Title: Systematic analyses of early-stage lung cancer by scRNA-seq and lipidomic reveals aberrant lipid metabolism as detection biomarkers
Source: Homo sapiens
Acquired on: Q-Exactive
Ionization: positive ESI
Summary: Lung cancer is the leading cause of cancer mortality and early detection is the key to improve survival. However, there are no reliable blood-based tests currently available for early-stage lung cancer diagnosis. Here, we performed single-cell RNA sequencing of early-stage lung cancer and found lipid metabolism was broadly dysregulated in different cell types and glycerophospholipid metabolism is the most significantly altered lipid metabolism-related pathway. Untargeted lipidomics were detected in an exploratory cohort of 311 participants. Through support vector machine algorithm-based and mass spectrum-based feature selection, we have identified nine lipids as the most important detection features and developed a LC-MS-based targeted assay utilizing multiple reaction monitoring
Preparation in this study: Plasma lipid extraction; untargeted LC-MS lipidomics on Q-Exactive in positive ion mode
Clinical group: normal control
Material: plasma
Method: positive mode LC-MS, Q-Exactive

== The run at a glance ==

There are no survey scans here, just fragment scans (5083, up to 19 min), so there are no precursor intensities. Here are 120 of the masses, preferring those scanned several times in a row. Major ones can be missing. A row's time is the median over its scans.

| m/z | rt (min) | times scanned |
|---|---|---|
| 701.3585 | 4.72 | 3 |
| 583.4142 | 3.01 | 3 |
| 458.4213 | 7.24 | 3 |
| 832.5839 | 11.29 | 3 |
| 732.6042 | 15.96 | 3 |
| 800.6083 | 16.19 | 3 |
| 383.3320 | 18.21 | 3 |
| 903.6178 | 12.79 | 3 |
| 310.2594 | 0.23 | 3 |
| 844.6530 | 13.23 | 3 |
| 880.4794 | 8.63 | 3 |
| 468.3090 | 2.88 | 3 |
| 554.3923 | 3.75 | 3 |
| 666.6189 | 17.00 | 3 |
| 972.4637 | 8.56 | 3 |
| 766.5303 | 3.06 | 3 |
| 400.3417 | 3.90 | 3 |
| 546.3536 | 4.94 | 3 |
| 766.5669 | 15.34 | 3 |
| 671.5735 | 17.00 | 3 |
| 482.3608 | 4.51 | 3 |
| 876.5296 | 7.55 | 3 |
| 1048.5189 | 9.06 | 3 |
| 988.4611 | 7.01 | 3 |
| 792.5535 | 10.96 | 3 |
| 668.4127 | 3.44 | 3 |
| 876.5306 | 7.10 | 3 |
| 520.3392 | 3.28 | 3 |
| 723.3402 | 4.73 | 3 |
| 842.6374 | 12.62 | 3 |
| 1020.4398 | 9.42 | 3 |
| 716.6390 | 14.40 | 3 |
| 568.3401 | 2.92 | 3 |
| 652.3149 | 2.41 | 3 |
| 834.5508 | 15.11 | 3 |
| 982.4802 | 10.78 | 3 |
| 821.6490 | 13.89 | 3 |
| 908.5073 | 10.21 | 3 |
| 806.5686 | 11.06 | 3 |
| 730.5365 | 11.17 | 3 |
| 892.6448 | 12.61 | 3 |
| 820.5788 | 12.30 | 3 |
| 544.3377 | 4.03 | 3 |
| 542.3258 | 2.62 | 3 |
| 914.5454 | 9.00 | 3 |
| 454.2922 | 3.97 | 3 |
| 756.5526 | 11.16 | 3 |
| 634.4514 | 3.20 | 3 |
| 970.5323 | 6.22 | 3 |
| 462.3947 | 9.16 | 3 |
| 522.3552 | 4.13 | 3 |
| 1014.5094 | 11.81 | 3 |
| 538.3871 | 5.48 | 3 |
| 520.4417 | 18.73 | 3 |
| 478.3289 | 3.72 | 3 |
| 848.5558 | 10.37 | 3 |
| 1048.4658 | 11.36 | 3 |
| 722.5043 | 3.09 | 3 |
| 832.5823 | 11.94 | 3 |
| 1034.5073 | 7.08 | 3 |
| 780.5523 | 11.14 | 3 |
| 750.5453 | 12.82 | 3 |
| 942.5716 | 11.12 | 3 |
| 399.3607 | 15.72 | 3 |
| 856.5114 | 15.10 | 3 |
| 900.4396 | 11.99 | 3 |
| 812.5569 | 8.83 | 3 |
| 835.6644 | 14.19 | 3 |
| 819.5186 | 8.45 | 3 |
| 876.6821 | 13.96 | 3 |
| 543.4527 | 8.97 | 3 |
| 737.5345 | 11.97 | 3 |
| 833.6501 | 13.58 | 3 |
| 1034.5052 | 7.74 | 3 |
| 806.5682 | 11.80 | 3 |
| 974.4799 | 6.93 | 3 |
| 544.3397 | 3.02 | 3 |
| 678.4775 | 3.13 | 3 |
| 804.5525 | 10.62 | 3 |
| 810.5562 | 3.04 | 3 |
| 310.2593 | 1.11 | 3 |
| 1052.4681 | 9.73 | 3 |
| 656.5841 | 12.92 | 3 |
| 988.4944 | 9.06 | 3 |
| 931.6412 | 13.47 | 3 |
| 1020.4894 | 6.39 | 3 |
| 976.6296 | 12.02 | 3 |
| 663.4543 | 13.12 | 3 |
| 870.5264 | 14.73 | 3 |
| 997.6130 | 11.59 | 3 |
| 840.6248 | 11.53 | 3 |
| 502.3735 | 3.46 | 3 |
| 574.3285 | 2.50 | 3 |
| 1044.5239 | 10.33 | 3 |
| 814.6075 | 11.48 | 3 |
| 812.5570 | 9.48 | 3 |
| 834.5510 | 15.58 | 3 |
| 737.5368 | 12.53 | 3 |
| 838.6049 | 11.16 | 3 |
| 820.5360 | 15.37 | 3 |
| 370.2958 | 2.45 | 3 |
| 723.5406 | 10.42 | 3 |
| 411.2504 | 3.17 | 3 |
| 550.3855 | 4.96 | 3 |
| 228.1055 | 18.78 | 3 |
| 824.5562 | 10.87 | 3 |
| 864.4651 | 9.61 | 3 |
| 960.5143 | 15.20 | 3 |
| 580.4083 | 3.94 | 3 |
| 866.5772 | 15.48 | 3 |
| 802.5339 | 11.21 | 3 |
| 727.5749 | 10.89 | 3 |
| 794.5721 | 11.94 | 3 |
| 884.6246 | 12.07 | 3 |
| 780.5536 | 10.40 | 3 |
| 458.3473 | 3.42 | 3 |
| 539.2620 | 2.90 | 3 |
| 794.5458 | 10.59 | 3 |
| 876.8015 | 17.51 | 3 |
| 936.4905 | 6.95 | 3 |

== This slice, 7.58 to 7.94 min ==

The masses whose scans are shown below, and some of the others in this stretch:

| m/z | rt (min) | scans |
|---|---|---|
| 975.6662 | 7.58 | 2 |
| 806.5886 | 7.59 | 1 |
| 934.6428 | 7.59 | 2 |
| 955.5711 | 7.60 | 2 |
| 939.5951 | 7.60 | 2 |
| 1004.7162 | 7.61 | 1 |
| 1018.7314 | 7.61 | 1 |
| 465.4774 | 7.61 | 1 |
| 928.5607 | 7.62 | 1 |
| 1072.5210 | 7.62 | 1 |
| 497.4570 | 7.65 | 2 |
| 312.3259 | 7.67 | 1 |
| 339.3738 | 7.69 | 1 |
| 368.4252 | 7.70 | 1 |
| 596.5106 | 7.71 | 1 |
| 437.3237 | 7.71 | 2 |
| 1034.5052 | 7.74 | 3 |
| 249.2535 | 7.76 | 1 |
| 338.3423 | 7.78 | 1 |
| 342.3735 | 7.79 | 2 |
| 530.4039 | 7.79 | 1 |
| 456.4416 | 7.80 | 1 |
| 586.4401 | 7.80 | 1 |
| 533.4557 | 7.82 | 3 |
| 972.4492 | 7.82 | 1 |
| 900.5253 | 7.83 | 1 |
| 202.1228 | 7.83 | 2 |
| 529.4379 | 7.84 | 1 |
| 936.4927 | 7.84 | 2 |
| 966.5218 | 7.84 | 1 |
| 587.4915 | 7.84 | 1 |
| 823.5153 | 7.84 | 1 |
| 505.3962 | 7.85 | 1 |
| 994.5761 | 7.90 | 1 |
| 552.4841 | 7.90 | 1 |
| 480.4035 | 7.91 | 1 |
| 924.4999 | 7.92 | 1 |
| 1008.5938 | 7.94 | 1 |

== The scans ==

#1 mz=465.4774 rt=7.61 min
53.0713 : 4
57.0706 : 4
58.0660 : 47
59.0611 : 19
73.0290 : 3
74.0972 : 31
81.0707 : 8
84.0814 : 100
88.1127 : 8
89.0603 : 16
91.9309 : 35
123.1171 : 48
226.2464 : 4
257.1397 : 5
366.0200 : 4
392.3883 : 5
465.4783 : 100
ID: Ion formula probably C30H61N2O+. Estimated probability 0.57.

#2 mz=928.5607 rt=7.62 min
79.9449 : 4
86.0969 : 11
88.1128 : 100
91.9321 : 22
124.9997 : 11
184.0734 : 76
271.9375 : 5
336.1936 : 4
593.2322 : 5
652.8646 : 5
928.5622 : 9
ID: Small ions: 88.1128 C5H14N+, 86.0969 C5H12N+. No formula scored well. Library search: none.

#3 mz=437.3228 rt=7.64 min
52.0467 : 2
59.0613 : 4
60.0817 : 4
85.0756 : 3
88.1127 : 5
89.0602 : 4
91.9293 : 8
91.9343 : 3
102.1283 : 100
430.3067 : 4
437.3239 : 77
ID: Small ions: 102.1283 C6H16N+. Ranked ion formulas (unconfirmed): C21H45N2O7+, score 0.10. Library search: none.

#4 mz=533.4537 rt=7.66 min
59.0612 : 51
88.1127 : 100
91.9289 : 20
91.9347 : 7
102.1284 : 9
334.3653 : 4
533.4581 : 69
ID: The ion is C32H62NaO4+. This ion alone may not settle the call. Some main peaks are unassigned, so the spectrum may be mixed.

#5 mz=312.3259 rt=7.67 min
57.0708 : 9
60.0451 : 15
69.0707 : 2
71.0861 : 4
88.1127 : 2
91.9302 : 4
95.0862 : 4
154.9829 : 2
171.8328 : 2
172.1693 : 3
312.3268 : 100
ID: Fragments: 71.0861 C5H11+, 60.0451 C2H6NO+, 57.0708 C4H9+. The ion is C20H42NO+. May be an in-source fragment. Estimated probability 1.00.

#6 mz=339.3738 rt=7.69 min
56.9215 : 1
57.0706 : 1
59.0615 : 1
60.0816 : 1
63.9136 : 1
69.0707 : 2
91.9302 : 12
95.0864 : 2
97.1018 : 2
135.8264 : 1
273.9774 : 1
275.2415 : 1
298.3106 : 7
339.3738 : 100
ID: Small ions: 97.1018 C7H13+, 95.0864 C7H11+, 69.0707 C5H9+, 59.0615 C2H7N2+, 57.0706 C4H9+. No formula scored well. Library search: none.

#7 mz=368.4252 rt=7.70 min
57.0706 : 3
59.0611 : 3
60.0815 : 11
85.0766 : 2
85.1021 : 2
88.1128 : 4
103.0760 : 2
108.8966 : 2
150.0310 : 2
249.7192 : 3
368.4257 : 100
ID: The ion is C25H54N+. Estimated probability 0.93. Class: Organonitrogen compounds.

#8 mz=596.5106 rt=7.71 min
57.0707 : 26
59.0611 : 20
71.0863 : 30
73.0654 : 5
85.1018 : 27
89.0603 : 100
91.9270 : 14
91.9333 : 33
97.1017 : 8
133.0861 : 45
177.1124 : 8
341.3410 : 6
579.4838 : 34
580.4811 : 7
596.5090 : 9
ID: Mass differences fit NH3 to 579.4838. Assigned ions: 580.4811 C31H66NO8+, 579.4838 C32H67O8+, 97.1017 C7H13+, 85.1018 C6H13+, 71.0863 C5H11+, 57.0707 C4H9+. [M+NH4]+ of C32H66O8; a weak lead is CCCCCCCCCCCCCCCCCCOCCOCCOCCOCCOCCOCCOCCO or something close to it. Estimated probability 0.59. Class: Organooxygen compounds.

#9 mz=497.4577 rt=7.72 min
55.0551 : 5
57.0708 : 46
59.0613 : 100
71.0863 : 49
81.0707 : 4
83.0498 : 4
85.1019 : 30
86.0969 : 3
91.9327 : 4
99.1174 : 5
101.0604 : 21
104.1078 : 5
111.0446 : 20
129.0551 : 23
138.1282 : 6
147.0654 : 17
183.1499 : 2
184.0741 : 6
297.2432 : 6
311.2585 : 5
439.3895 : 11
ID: The ion is C31H61O4+. Estimated probability 0.95. Class: Fatty Acyls.

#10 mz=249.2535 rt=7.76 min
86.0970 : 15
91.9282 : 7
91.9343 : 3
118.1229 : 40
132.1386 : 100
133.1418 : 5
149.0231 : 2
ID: Small ions: 132.1386 C7H18NO+, 118.1229 C6H16NO+. No formula scored well. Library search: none.

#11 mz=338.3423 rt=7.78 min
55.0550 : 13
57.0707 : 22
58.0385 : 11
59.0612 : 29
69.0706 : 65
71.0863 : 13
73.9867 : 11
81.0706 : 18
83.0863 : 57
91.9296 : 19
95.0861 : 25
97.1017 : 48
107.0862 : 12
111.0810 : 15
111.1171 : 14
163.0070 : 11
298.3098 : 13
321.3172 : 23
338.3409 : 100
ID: Mass differences fit NH3 to 321.3172. Peaks explained: 83.0863 C6H11+, 69.0706 C5H9+. C22H44NO+; most likely C22H43NO as [M+H]+. No structure assigned. Estimated probability 0.77.

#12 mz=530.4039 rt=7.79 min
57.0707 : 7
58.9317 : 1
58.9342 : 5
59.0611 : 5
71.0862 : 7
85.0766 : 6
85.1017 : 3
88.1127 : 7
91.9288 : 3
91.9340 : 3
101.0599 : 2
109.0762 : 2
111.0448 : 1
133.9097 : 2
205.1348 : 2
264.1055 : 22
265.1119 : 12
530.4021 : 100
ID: Small ions: 88.1127 C5H14N+, 85.0766 C4H9N2+, 71.0862 C5H11+, 59.0611 C2H7N2+, 57.0707 C4H9+. No formula scored well. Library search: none.

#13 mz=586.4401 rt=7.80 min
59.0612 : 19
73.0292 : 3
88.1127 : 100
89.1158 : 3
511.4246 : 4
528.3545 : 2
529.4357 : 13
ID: Small ions: 88.1127 C5H14N+, 59.0612 C2H7N2+. No formula scored well. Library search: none.

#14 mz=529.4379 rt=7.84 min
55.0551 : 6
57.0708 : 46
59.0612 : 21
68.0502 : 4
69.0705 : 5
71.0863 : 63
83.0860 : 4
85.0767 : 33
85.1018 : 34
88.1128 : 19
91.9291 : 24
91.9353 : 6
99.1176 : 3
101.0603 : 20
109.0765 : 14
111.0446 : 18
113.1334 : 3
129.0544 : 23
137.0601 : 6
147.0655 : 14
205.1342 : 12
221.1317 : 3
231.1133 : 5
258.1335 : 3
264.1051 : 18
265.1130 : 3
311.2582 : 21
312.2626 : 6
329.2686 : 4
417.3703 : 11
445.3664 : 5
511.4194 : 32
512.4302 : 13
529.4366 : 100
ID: Small ions: 85.1018 C6H13+, 85.0767 C4H9N2+, 71.0863 C5H11+, 59.0612 C2H7N2+, 57.0708 C4H9+. Ranked ion formulas (unconfirmed): C33H57N2O3+, score 0.14. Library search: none.

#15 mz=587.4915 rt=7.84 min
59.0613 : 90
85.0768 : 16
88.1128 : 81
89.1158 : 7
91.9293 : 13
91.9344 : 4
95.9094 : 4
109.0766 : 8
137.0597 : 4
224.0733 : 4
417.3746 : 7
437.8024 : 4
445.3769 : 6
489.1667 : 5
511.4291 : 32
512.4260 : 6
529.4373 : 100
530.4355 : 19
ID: Small ions: 109.0766 C6H9N2+, 88.1128 C5H14N+, 85.0768 C4H9N2+, 59.0613 C2H7N2+. No formula scored well. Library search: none.

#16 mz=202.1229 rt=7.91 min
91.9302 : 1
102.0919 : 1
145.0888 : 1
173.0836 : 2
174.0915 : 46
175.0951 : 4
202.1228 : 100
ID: Mass differences fit C2H4 to 174.0915. [M+H]+ of C13H15NO; best candidate, uncertain: 6-ethoxy-2,4-dimethylquinoline, CCOc1ccc2nc(C)cc(C)c2c1. Estimated probability 0.66.
Ranked candidates for C13H15NO [M+H]+: 66% 6-ethoxy-2,4-dimethylquinoline, CCOc1ccc2nc(C)cc(C)c2c1; 34% other

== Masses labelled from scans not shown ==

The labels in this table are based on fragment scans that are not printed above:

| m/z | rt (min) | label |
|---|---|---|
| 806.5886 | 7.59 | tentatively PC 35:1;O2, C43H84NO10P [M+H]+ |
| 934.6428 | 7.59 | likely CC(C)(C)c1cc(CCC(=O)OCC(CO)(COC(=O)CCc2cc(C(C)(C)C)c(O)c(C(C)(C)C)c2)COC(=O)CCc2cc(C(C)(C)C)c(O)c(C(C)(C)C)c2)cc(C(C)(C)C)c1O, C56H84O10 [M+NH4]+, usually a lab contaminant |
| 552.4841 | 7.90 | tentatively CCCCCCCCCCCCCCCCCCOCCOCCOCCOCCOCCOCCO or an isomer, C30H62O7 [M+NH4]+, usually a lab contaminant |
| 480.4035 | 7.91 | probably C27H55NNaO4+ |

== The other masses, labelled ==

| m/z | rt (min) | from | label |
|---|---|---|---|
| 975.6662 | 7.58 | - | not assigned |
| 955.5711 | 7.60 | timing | probably [M+K]+ of the molecule that gives 934.6428 (C56H84O10), usually a lab contaminant |
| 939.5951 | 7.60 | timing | probably [M+Na]+ of the molecule that gives 934.6428 (C56H84O10), usually a lab contaminant |
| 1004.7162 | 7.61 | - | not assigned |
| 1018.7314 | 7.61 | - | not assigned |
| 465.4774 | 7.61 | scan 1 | tentatively C30H61N2O+ |
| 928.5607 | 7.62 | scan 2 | not assigned |
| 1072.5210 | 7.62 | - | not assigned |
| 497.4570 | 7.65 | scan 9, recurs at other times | C31H61O4+ (perhaps background, or a peak's tail) |
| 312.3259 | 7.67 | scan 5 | C20H42NO+ |
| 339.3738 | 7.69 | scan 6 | not assigned |
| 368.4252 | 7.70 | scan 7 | C25H54N+ |
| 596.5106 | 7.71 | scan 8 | tentatively CCCCCCCCCCCCCCCCCCOCCOCCOCCOCCOCCOCCOCCO or an isomer, C32H66O8 [M+NH4]+, usually a lab contaminant |
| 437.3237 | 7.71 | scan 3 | not assigned |
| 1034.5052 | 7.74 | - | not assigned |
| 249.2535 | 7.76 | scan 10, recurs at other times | not assigned (perhaps background, or a peak's tail) |
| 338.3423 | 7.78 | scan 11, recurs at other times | probably C22H43NO [M+H]+ (perhaps background, or a peak's tail) |
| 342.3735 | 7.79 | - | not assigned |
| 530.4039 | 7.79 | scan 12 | not assigned |
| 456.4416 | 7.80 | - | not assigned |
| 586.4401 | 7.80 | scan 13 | not assigned |
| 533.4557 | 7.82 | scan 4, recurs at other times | probably C32H62NaO4+ (the spectrum may be mixed) (perhaps background, or a peak's tail) |
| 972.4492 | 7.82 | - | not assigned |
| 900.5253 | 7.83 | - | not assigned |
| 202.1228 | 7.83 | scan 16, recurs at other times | tentatively 6-ethoxy-2,4-dimethylquinoline, C13H15NO [M+H]+ (perhaps background, or a peak's tail) |
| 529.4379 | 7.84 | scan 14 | not assigned |
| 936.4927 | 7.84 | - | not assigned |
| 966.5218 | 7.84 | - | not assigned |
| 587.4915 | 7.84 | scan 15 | not assigned |
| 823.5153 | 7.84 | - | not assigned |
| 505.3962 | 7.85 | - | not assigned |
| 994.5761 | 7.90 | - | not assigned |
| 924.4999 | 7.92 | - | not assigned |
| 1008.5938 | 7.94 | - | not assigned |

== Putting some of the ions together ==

- At 7.59 min, 3 masses probably come from one molecule, likely CC(C)(C)c1cc(CCC(=O)OCC(CO)(COC(=O)CCc2cc(C(C)(C)C)c(O)c(C(C)(C)C)c2)COC(=O)CCc2cc(C(C)(C)C)c(O)c(C(C)(C)C)c2)cc(C(C)(C)C)c1O (C56H84O10), usually a lab contaminant: 934.6428 [M+NH4]+, 939.5951 [M+Na]+ and 955.5711 [M+K]+.